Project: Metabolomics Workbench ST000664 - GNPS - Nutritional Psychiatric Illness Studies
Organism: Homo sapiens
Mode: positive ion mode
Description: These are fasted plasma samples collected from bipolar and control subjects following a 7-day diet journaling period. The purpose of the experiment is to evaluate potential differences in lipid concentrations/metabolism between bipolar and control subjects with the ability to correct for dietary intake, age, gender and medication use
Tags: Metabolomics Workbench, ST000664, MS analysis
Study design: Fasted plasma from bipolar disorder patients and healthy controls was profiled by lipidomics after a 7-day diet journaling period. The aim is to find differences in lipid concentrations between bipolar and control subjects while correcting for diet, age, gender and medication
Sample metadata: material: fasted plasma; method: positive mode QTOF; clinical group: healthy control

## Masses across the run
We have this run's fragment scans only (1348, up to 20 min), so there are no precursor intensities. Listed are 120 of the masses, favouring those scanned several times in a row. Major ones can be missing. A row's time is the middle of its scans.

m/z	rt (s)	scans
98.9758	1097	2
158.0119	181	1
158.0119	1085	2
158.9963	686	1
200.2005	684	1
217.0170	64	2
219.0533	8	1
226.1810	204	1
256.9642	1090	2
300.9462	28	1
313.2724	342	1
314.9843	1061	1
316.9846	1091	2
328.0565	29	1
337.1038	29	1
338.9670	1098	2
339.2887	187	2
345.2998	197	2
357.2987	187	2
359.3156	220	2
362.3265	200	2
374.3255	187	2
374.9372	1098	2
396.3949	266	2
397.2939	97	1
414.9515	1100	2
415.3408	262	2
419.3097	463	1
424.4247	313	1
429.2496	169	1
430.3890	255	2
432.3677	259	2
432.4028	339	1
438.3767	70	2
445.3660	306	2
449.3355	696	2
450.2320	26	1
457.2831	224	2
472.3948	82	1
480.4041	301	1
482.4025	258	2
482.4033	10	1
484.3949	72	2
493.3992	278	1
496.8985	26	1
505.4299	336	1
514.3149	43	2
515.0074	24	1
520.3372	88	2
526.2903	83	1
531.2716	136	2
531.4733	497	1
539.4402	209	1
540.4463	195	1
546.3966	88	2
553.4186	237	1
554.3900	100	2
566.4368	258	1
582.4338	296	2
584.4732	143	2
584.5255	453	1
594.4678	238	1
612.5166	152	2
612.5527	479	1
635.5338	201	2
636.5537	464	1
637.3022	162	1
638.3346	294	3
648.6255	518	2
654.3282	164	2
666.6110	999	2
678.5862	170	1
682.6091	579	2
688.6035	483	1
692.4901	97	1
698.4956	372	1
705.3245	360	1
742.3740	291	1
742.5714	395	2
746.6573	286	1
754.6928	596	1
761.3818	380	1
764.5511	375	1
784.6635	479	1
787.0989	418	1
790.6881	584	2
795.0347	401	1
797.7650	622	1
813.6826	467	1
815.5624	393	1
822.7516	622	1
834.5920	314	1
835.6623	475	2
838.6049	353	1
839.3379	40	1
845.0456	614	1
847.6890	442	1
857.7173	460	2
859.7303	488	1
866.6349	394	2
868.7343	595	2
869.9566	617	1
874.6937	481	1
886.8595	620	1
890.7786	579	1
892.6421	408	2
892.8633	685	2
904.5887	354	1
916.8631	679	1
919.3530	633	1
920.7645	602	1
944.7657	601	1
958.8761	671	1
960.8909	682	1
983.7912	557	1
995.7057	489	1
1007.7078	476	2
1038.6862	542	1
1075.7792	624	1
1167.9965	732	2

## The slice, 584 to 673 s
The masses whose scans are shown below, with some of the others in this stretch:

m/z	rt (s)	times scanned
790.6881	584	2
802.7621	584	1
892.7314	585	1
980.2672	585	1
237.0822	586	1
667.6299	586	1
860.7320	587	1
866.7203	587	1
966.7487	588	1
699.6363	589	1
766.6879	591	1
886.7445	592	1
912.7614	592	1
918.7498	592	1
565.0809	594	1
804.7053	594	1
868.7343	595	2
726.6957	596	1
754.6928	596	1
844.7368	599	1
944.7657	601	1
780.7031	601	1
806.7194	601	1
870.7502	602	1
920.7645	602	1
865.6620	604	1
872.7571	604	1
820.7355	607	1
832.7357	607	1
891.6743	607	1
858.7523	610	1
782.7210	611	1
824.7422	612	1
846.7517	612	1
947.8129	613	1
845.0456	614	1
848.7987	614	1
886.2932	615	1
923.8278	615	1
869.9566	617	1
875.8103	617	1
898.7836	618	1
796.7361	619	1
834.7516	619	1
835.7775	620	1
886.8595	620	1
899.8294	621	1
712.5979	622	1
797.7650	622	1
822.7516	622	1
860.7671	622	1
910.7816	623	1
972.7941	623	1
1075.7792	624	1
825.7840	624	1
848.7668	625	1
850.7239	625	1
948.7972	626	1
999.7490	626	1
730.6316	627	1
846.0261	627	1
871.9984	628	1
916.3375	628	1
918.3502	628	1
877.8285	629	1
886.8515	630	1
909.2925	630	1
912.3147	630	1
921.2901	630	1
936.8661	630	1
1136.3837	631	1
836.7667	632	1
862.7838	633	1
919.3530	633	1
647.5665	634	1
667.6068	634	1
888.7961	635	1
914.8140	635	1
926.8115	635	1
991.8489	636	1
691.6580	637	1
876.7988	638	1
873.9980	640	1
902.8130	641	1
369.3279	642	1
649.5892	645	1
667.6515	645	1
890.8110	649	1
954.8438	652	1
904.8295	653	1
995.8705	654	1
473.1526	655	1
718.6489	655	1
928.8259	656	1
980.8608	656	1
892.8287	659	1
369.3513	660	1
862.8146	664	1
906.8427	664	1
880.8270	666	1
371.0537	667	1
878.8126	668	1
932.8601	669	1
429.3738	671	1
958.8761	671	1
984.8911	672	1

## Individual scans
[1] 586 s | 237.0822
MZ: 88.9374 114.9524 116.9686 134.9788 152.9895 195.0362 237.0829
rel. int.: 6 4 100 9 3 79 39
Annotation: Likely inorganic or metal-containing ion.

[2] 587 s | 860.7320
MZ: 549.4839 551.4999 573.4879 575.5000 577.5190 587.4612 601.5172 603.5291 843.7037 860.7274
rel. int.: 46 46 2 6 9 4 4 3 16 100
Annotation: Ion C53H98NO7+, likely [M+NH4]+ of C53H94O7; structure open.
Fragment ions:
551.4999 = C35H67O4+
573.4879 = C37H65O4+
575.5000 = C37H67O4+
577.5190 = C37H69O4+
601.5172 = C39H69O4+
843.7037 = C53H95O7+
860.7274 = C53H98NO7+ (precursor)

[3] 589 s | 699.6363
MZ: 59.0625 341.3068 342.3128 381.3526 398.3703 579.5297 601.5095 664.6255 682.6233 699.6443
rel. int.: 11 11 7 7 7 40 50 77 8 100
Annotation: Likely inorganic or metal-containing ion. This scan alone may not settle the call.

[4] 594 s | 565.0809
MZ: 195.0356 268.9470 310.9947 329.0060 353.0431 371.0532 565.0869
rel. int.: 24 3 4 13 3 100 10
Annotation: Tentative formulas, best first: C16H27N2O16P2+, score 0.19.

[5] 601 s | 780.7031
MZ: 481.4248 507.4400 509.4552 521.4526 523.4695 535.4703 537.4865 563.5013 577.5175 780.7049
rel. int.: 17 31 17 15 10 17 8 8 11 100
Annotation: triacylglycerol; TG 45:1; C48H90O6; [M+NH4]+.
Fragment ions:
481.4248 = C30H57O4+
507.4400 = C32H59O4+
509.4552 = C32H61O4+
523.4695 = C33H63O4+
535.4703 = C34H63O4+
537.4865 = C34H65O4+
563.5013 = C36H67O4+
577.5175 = C37H69O4+
780.7049 = C48H94NO6+ (precursor)

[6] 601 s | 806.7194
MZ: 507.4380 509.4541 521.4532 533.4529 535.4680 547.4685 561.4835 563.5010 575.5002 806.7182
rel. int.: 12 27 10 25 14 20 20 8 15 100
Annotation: [M+NH4]+ of TG 47:2, C50H92O6 (rule-based lipid annotation). Only the total of carbons and double bonds is known.
Fragment ions:
507.4380 = C32H59O4+
509.4541 = C32H61O4+
521.4532 = C33H61O4+
547.4685 = C35H63O4+
563.5010 = C36H67O4+
575.5002 = C37H67O4+
806.7182 = C50H96NO6+ (precursor)

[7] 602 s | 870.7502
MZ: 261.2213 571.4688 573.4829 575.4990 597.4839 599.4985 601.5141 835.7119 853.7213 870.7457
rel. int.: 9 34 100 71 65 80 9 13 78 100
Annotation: Level 4: C55H100NO6+.
Fragment ions:
261.2213 = C18H29O+
571.4688 = C37H63O4+
597.4839 = C39H65O4+
870.7457 = C55H100NO6+ (precursor)

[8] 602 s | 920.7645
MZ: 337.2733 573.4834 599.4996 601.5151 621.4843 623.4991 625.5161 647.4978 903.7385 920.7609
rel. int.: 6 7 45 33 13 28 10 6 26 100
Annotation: Level 3: TG 56:8 | C59H98O6 | [M+NH4]+.
Fragment ions:
337.2733 = C21H37O3+
599.4996 = C39H67O4+
601.5151 = C39H69O4+
621.4843 = C41H65O4+
625.5161 = C41H69O4+
903.7385 = C59H99O6+
920.7609 = C59H102NO6+ (precursor)

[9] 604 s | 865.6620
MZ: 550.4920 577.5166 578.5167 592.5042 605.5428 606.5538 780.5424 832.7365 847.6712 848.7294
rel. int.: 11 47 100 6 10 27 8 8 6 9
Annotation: Ion formula probably C53H94KO6+.
Fragment ions:
577.5166 = C37H69O4+
578.5167 = C39H71K+•
605.5428 = C41H74K+
606.5538 = C41H75K+•

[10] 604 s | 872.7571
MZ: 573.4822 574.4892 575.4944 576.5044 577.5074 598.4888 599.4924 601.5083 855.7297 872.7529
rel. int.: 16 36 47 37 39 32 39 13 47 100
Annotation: Ion formula C55H100NO6+; adduct and structure open. Class: Glycerolipids. What was isolated is the M+2 isotope of that ion.

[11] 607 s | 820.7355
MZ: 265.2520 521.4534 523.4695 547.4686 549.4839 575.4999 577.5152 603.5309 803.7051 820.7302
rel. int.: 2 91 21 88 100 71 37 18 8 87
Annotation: Level 3: TG 48:2 | C51H94O6 | [M+NH4]+. Sum composition; the individual chains are not resolved.
Fragment ions:
521.4534 = C33H61O4+
523.4695 = C33H63O4+
547.4686 = C35H63O4+
575.4999 = C37H67O4+
603.5309 = C39H71O4+
820.7302 = C51H98NO6+ (precursor)

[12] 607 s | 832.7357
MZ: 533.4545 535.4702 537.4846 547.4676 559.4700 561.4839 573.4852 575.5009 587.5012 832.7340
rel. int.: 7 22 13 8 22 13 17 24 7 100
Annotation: triacylglycerol; TG 49:3; C52H94O6; [M+NH4]+.
Fragment ions:
533.4545 = C34H61O4+
535.4702 = C34H63O4+
537.4846 = C34H65O4+
559.4700 = C36H63O4+
573.4852 = C37H65O4+
575.5009 = C37H67O4+
587.5012 = C38H67O4+
832.7340 = C52H98NO6+ (precursor)

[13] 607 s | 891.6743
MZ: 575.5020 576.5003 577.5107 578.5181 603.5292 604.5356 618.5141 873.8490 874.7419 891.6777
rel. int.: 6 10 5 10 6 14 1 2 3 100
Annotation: Ion formula probably C55H96KO6+.
Fragment ions:
575.5020 = C37H67O4+
576.5003 = C39H69K+•
577.5107 = C39H70K+
578.5181 = C39H71K+•
603.5292 = C41H72K+
604.5356 = C41H73K+•
891.6777 = C55H96KO6+ (precursor)

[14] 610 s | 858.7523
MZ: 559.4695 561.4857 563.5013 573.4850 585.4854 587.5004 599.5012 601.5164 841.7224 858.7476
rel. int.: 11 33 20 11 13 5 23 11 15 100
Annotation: The ion is best explained as C54H100NO6+.
Fragment ions:
559.4695 = C36H63O4+
561.4857 = C36H65O4+
563.5013 = C36H67O4+
573.4850 = C37H65O4+
585.4854 = C38H65O4+
587.5004 = C38H67O4+
599.5012 = C39H67O4+
601.5164 = C39H69O4+
858.7476 = C54H100NO6+ (precursor)

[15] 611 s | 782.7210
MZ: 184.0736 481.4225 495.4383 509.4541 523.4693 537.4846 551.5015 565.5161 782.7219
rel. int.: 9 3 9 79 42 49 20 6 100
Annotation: [M+NH4]+ of TG 45:0, C48H92O6 (rule-based lipid annotation).
Fragment ions:
495.4383 = C31H59O4+
509.4541 = C32H61O4+
523.4693 = C33H63O4+
537.4846 = C34H65O4+
551.5015 = C35H67O4+
565.5161 = C36H69O4+
782.7219 = C48H96NO6+ (precursor)

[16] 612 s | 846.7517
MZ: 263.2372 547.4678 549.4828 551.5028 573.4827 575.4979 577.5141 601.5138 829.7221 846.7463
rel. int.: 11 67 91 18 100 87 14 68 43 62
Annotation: Precursor ion composition C53H100NO6+; no structure assigned.
Fragment ions:
263.2372 = C18H31O+
551.5028 = C35H67O4+
846.7463 = C53H100NO6+ (precursor)

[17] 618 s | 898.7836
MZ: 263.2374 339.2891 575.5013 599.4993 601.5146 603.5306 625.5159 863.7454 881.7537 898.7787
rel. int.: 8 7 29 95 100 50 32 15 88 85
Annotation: triacylglycerol; TG 54:5; C57H100O6; [M+NH4]+. Only the total of carbons and double bonds is known.
Fragment ions:
263.2374 = C18H31O+
339.2891 = C21H39O3+
575.5013 = C37H67O4+
625.5159 = C41H69O4+
863.7454 = C57H99O5+
881.7537 = C57H101O6+
898.7787 = C57H104NO6+ (precursor)

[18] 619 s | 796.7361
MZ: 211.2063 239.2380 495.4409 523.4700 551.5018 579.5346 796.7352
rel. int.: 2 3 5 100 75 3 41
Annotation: Level 3: TG 46:0 | C49H94O6 | [M+NH4]+.
Fragment ions:
495.4409 = C31H59O4+
523.4700 = C33H63O4+
551.5018 = C35H67O4+
796.7352 = C49H98NO6+ (precursor)

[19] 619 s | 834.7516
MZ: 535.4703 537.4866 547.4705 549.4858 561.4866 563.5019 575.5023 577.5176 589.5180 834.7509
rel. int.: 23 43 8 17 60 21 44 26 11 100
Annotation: triacylglycerol; TG 49:2; C52H96O6; [M+NH4]+. Only the total of carbons and double bonds is known.
Fragment ions:
535.4703 = C34H63O4+
537.4866 = C34H65O4+
547.4705 = C35H63O4+
549.4858 = C35H65O4+
561.4866 = C36H65O4+
563.5019 = C36H67O4+
575.5023 = C37H67O4+
577.5176 = C37H69O4+
589.5180 = C38H69O4+
834.7509 = C52H100NO6+ (precursor)

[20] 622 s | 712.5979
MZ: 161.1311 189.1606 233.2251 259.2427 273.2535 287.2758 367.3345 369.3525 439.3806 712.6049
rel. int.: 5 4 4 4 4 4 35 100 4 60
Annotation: A weak lead: CE 22:7, C49H74O2, [M+NH4]+.
Fragment ions:
259.2427 = C19H31+
367.3345 = C27H43+
369.3525 = C27H45+
712.6049 = C49H78NO2+ (precursor)

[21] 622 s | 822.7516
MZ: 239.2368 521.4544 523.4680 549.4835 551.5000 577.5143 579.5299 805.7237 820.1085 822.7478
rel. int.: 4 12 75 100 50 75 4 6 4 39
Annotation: Lipid: TG 48:1 (C51H96O6, [M+NH4]+).
Fragment ions:
239.2368 = C16H31O+
521.4544 = C33H61O4+
551.5000 = C35H67O4+
805.7237 = C51H97O6+
822.7478 = C51H100NO6+ (precursor)

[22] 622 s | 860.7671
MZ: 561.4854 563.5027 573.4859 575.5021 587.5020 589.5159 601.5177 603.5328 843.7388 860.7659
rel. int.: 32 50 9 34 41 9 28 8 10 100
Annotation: Lipid: TG 51:3 (C54H98O6, [M+NH4]+).
Fragment ions:
561.4854 = C36H65O4+
563.5027 = C36H67O4+
573.4859 = C37H65O4+
575.5021 = C37H67O4+
587.5020 = C38H67O4+
589.5159 = C38H69O4+
601.5177 = C39H69O4+
603.5328 = C39H71O4+
843.7388 = C54H99O6+
860.7659 = C54H102NO6+ (precursor)

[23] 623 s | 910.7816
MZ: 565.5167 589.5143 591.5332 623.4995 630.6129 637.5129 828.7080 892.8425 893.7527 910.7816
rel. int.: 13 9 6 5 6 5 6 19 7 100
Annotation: Ion formula C58H104NO6+; adduct and structure open. Class: Glycerolipids.
Fragment ions:
565.5167 = C36H69O4+
591.5332 = C38H71O4+
623.4995 = C41H67O4+
630.6129 = C46H78+•
828.7080 = C52H94NO6+
910.7816 = C58H104NO6+ (precursor)

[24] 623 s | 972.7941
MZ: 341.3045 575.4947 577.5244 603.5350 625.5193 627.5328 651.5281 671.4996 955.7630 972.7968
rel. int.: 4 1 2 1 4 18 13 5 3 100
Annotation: Ion C63H106NO6+, likely [M+NH4]+ of C63H102O6; structure open. Class: Glycerolipids.
Fragment ions:
341.3045 = C21H41O3+
577.5244 = C40H67NO+•
603.5350 = C39H71O4+
625.5193 = C41H69O4+
627.5328 = C41H71O4+
671.4996 = C45H67O4+
972.7968 = C63H106NO6+ (precursor)

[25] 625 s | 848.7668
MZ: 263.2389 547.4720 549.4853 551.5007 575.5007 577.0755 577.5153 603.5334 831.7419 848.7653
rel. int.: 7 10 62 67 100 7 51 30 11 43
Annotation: [M+NH4]+ of TG 50:2, C53H98O6 (rule-based lipid annotation).
Fragment ions:
263.2389 = C18H31O+
547.4720 = C35H63O4+
549.4853 = C35H65O4+
551.5007 = C35H67O4+
575.5007 = C37H67O4+
577.5153 = C37H69O4+
603.5334 = C39H71O4+
831.7419 = C53H99O6+
848.7653 = C53H102NO6+ (precursor)

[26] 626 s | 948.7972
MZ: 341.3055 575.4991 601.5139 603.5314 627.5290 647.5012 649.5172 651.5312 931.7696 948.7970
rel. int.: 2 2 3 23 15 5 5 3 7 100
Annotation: Level 3: TG 58:8 | C61H102O6 | [M+NH4]+.
Fragment ions:
341.3055 = C21H41O3+
603.5314 = C39H71O4+
647.5012 = C43H67O4+
649.5172 = C43H69O4+
651.5312 = C43H71O4+
931.7696 = C61H103O6+
948.7970 = C61H106NO6+ (precursor)

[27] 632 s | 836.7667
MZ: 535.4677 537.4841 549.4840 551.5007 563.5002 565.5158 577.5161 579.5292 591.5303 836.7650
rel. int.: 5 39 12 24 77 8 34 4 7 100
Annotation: Lipid: TG 49:1 (C52H98O6, [M+NH4]+).
Fragment ions:
551.5007 = C35H67O4+
563.5002 = C36H67O4+
565.5158 = C36H69O4+
577.5161 = C37H69O4+
836.7650 = C52H102NO6+ (precursor)

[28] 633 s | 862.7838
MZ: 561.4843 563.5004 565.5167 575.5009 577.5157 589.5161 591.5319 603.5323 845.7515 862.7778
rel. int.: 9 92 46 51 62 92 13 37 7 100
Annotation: Lipid: TG 51:2 (C54H100O6, [M+NH4]+).
Fragment ions:
561.4843 = C36H65O4+
563.5004 = C36H67O4+
565.5167 = C36H69O4+
575.5009 = C37H67O4+
577.5157 = C37H69O4+
589.5161 = C38H69O4+
591.5319 = C38H71O4+
603.5323 = C39H71O4+
862.7778 = C54H104NO6+ (precursor)

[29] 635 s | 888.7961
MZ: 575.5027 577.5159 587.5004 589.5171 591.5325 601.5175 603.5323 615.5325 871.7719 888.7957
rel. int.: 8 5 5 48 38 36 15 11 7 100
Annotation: Lipid: TG 53:3 (C56H102O6, [M+NH4]+). Sum composition; the individual chains are not resolved.
Fragment ions:
575.5027 = C37H67O4+
577.5159 = C37H69O4+
587.5004 = C38H67O4+
589.5171 = C38H69O4+
591.5325 = C38H71O4+
601.5175 = C39H69O4+
603.5323 = C39H71O4+
615.5325 = C40H71O4+
871.7719 = C56H103O6+
888.7957 = C56H106NO6+ (precursor)

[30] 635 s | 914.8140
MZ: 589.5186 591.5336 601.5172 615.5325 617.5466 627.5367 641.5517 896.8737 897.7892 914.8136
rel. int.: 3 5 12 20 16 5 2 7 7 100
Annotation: Lipid: TG 55:4 (C58H104O6, [M+NH4]+).
Fragment ions:
589.5186 = C38H69O4+
591.5336 = C38H71O4+
601.5172 = C39H69O4+
615.5325 = C40H71O4+
617.5466 = C40H73O4+
627.5367 = C41H71O4+
641.5517 = C42H73O4+
897.7892 = C58H105O6+
914.8136 = C58H108NO6+ (precursor)

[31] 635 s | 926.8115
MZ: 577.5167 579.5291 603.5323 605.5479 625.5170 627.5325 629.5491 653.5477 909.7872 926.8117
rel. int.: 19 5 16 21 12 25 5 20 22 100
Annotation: Lipid: TG 56:5 (C59H104O6, [M+NH4]+).
Fragment ions:
577.5167 = C37H69O4+
603.5323 = C39H71O4+
605.5479 = C39H73O4+
625.5170 = C41H69O4+
627.5325 = C41H71O4+
629.5491 = C41H73O4+
653.5477 = C43H73O4+
909.7872 = C59H105O6+
926.8117 = C59H108NO6+ (precursor)

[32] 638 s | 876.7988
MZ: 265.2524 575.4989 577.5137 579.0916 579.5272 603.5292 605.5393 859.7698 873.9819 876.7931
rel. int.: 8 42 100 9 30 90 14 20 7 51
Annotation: Level 3: TG 52:2 | C55H102O6 | [M+NH4]+. Only the total of carbons and double bonds is known.
Fragment ions:
265.2524 = C18H33O+
605.5393 = C38H71NO4+•
859.7698 = C55H103O6+
876.7931 = C55H106NO6+ (precursor)

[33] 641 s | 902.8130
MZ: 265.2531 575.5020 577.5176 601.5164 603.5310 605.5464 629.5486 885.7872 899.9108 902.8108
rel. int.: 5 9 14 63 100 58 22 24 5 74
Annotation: triacylglycerol; TG 54:3; C57H104O6; [M+NH4]+.
Fragment ions:
265.2531 = C18H33O+
575.5020 = C37H67O4+
577.5176 = C37H69O4+
601.5164 = C39H69O4+
603.5310 = C39H71O4+
605.5464 = C39H73O4+
629.5486 = C41H73O4+
885.7872 = C57H105O6+
902.8108 = C57H108NO6+ (precursor)

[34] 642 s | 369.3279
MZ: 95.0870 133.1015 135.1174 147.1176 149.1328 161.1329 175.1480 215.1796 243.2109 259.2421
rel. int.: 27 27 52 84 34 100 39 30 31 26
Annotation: By mass alone: 161.1329 C12H17+, 149.1328 C11H17+, 147.1176 C11H15+, 135.1174 C10H15+, 133.1015 C10H13+.

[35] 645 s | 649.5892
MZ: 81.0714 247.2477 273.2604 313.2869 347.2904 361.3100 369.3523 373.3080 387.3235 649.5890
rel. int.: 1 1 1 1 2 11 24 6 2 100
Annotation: A weak lead: CE 18:2, C45H76O2, [M+H]+.
Fragment ions:
313.2869 = C23H37+
361.3100 = C24H41O2+
369.3523 = C27H45+
373.3080 = C25H41O2+
387.3235 = C26H43O2+
649.5890 = C45H77O2+ (precursor)

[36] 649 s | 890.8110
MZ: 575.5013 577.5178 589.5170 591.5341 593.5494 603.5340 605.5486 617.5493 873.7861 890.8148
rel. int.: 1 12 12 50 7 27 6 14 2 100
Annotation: Lipid: TG 53:2 (C56H104O6, [M+NH4]+). Only the total of carbons and double bonds is known.
Fragment ions:
577.5178 = C37H69O4+
589.5170 = C38H69O4+
591.5341 = C38H71O4+
593.5494 = C38H73O4+
603.5340 = C39H71O4+
605.5486 = C39H73O4+
617.5493 = C40H73O4+
890.8148 = C56H108NO6+ (precursor)

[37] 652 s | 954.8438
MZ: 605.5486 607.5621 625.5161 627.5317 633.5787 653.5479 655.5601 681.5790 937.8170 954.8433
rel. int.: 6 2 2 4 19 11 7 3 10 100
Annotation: triacylglycerol; TG 58:5; C61H108O6; [M+NH4]+.
Fragment ions:
605.5486 = C39H73O4+
607.5621 = C39H75O4+
625.5161 = C41H69O4+
627.5317 = C41H71O4+
633.5787 = C41H77O4+
653.5479 = C43H73O4+
681.5790 = C45H77O4+
937.8170 = C61H109O6+
954.8433 = C61H112NO6+ (precursor)

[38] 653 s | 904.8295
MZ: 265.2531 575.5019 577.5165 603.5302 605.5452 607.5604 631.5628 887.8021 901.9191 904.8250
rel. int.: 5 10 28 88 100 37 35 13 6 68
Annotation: triacylglycerol; TG 54:2; C57H106O6; [M+NH4]+.
Fragment ions:
265.2531 = C18H33O+
575.5019 = C37H67O4+
577.5165 = C37H69O4+
631.5628 = C41H75O4+
887.8021 = C57H107O6+
904.8250 = C57H110NO6+ (precursor)

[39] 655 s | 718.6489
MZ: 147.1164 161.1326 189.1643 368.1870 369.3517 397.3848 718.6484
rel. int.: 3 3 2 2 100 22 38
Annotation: Level 3: CE 22:4 | C49H80O2 | [M+NH4]+.
Fragment ions:
369.3517 = C27H45+
397.3848 = C29H49+
718.6484 = C49H84NO2+ (precursor)

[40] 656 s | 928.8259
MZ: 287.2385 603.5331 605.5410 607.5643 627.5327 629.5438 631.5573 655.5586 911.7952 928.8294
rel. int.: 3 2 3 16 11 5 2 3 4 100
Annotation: Ion formula C59H110NO6+; adduct and structure open. Class: Glycerolipids.
Fragment ions:
287.2385 = C20H31O+
603.5331 = C39H71O4+
605.5410 = C38H71NO4+•
607.5643 = C39H75O4+
627.5327 = C41H71O4+
631.5573 = C40H73NO4+•
655.5586 = C42H73NO4+•
928.8294 = C59H110NO6+ (precursor)

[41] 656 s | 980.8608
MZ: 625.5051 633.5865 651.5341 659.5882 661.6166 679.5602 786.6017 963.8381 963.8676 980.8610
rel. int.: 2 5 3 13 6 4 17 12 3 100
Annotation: Ion formula C63H114NO6+; adduct and structure open. Class: Glycerolipids.
Fragment ions:
625.5051 = C40H67NO4+•
651.5341 = C43H71O4+
659.5882 = C42H77NO4+•
963.8381 = C63H111O6+
963.8676 = C63H113NO5+•
980.8610 = C63H114NO6+ (precursor)

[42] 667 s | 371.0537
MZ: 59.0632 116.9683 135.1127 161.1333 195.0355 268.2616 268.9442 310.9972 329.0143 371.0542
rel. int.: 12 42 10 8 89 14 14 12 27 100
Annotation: Likely metal adduct ion. This scan alone may not settle the call.

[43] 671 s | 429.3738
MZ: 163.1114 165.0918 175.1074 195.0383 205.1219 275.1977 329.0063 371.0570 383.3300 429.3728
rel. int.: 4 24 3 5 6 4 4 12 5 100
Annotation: Ion formula probably C29H49O2+. This scan alone may not settle the call.
Fragment ions:
163.1114 = C11H15O+
165.0918 = C10H13O2+
205.1219 = C13H17O2+
383.3300 = C27H43O+
429.3728 = C29H49O2+ (precursor)

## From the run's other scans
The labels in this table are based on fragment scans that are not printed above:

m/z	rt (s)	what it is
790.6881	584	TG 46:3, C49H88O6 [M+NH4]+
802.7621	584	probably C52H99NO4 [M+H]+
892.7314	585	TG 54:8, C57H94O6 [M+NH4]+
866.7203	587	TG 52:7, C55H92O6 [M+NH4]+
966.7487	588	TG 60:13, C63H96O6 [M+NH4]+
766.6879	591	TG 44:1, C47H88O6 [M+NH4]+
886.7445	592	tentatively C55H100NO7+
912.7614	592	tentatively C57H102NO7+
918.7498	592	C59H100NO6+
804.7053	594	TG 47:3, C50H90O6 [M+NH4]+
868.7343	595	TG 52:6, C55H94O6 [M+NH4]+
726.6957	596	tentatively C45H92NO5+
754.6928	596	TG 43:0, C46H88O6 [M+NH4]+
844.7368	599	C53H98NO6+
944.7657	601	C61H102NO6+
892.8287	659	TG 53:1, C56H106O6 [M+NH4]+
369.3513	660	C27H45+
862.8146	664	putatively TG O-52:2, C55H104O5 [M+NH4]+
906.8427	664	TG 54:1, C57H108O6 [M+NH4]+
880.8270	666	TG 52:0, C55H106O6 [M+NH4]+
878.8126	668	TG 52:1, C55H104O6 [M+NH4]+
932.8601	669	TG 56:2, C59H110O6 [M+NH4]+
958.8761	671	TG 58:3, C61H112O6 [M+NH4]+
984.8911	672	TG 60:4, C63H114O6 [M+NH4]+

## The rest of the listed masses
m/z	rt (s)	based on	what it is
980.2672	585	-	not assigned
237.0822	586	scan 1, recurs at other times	probably an inorganic or metal-containing ion (perhaps background, or a peak's tail)
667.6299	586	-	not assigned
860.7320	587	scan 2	probably C53H94O7 [M+NH4]+
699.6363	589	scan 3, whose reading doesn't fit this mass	not assigned
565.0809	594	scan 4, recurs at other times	not assigned (perhaps background, or a peak's tail)
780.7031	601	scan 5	TG 45:1, C48H90O6 [M+NH4]+
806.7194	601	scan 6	TG 47:2, C50H92O6 [M+NH4]+
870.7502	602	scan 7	C55H100NO6+
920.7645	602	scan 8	TG 56:8, C59H98O6 [M+NH4]+
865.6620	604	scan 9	tentatively C53H94KO6+
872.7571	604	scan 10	perhaps an isotope peak of C55H100NO6+
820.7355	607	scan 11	TG 48:2, C51H94O6 [M+NH4]+
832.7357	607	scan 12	TG 49:3, C52H94O6 [M+NH4]+
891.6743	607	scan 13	tentatively C55H96KO6+
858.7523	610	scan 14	C54H100NO6+
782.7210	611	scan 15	TG 45:0, C48H92O6 [M+NH4]+
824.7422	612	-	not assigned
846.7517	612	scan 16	C53H100NO6+
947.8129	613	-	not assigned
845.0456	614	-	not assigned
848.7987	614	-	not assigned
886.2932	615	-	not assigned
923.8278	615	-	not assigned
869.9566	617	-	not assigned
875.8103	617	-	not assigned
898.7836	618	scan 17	TG 54:5, C57H100O6 [M+NH4]+
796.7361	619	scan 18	TG 46:0, C49H94O6 [M+NH4]+
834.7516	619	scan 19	TG 49:2, C52H96O6 [M+NH4]+
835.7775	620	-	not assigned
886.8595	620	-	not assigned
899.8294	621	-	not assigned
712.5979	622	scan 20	tentatively CE 22:7, C49H74O2 [M+NH4]+
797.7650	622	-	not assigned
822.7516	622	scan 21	TG 48:1, C51H96O6 [M+NH4]+
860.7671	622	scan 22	TG 51:3, C54H98O6 [M+NH4]+
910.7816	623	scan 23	C58H104NO6+
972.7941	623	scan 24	probably C63H102O6 [M+NH4]+
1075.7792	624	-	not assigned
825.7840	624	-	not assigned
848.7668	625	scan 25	TG 50:2, C53H98O6 [M+NH4]+
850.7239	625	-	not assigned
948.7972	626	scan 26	TG 58:8, C61H102O6 [M+NH4]+
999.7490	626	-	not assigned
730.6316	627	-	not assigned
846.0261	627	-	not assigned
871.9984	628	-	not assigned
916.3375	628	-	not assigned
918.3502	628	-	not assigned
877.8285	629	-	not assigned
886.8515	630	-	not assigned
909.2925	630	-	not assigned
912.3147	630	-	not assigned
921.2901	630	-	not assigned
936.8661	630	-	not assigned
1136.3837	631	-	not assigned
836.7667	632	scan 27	TG 49:1, C52H98O6 [M+NH4]+
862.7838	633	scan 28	TG 51:2, C54H100O6 [M+NH4]+
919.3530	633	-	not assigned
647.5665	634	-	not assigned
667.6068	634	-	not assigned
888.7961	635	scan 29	TG 53:3, C56H102O6 [M+NH4]+
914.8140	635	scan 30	TG 55:4, C58H104O6 [M+NH4]+
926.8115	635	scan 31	TG 56:5, C59H104O6 [M+NH4]+
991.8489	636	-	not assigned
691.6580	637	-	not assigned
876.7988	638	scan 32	TG 52:2, C55H102O6 [M+NH4]+
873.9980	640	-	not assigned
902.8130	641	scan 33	TG 54:3, C57H104O6 [M+NH4]+
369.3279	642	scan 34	not assigned
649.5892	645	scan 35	tentatively CE 18:2, C45H76O2 [M+H]+
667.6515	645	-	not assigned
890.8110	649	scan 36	TG 53:2, C56H104O6 [M+NH4]+
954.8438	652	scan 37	TG 58:5, C61H108O6 [M+NH4]+
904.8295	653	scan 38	TG 54:2, C57H106O6 [M+NH4]+
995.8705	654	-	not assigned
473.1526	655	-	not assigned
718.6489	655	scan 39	CE 22:4, C49H80O2 [M+NH4]+
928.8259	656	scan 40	C59H110NO6+
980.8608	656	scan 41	C63H114NO6+
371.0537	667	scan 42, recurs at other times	probably a metal adduct ion (perhaps background, or a peak's tail)
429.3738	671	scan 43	tentatively C29H49O2+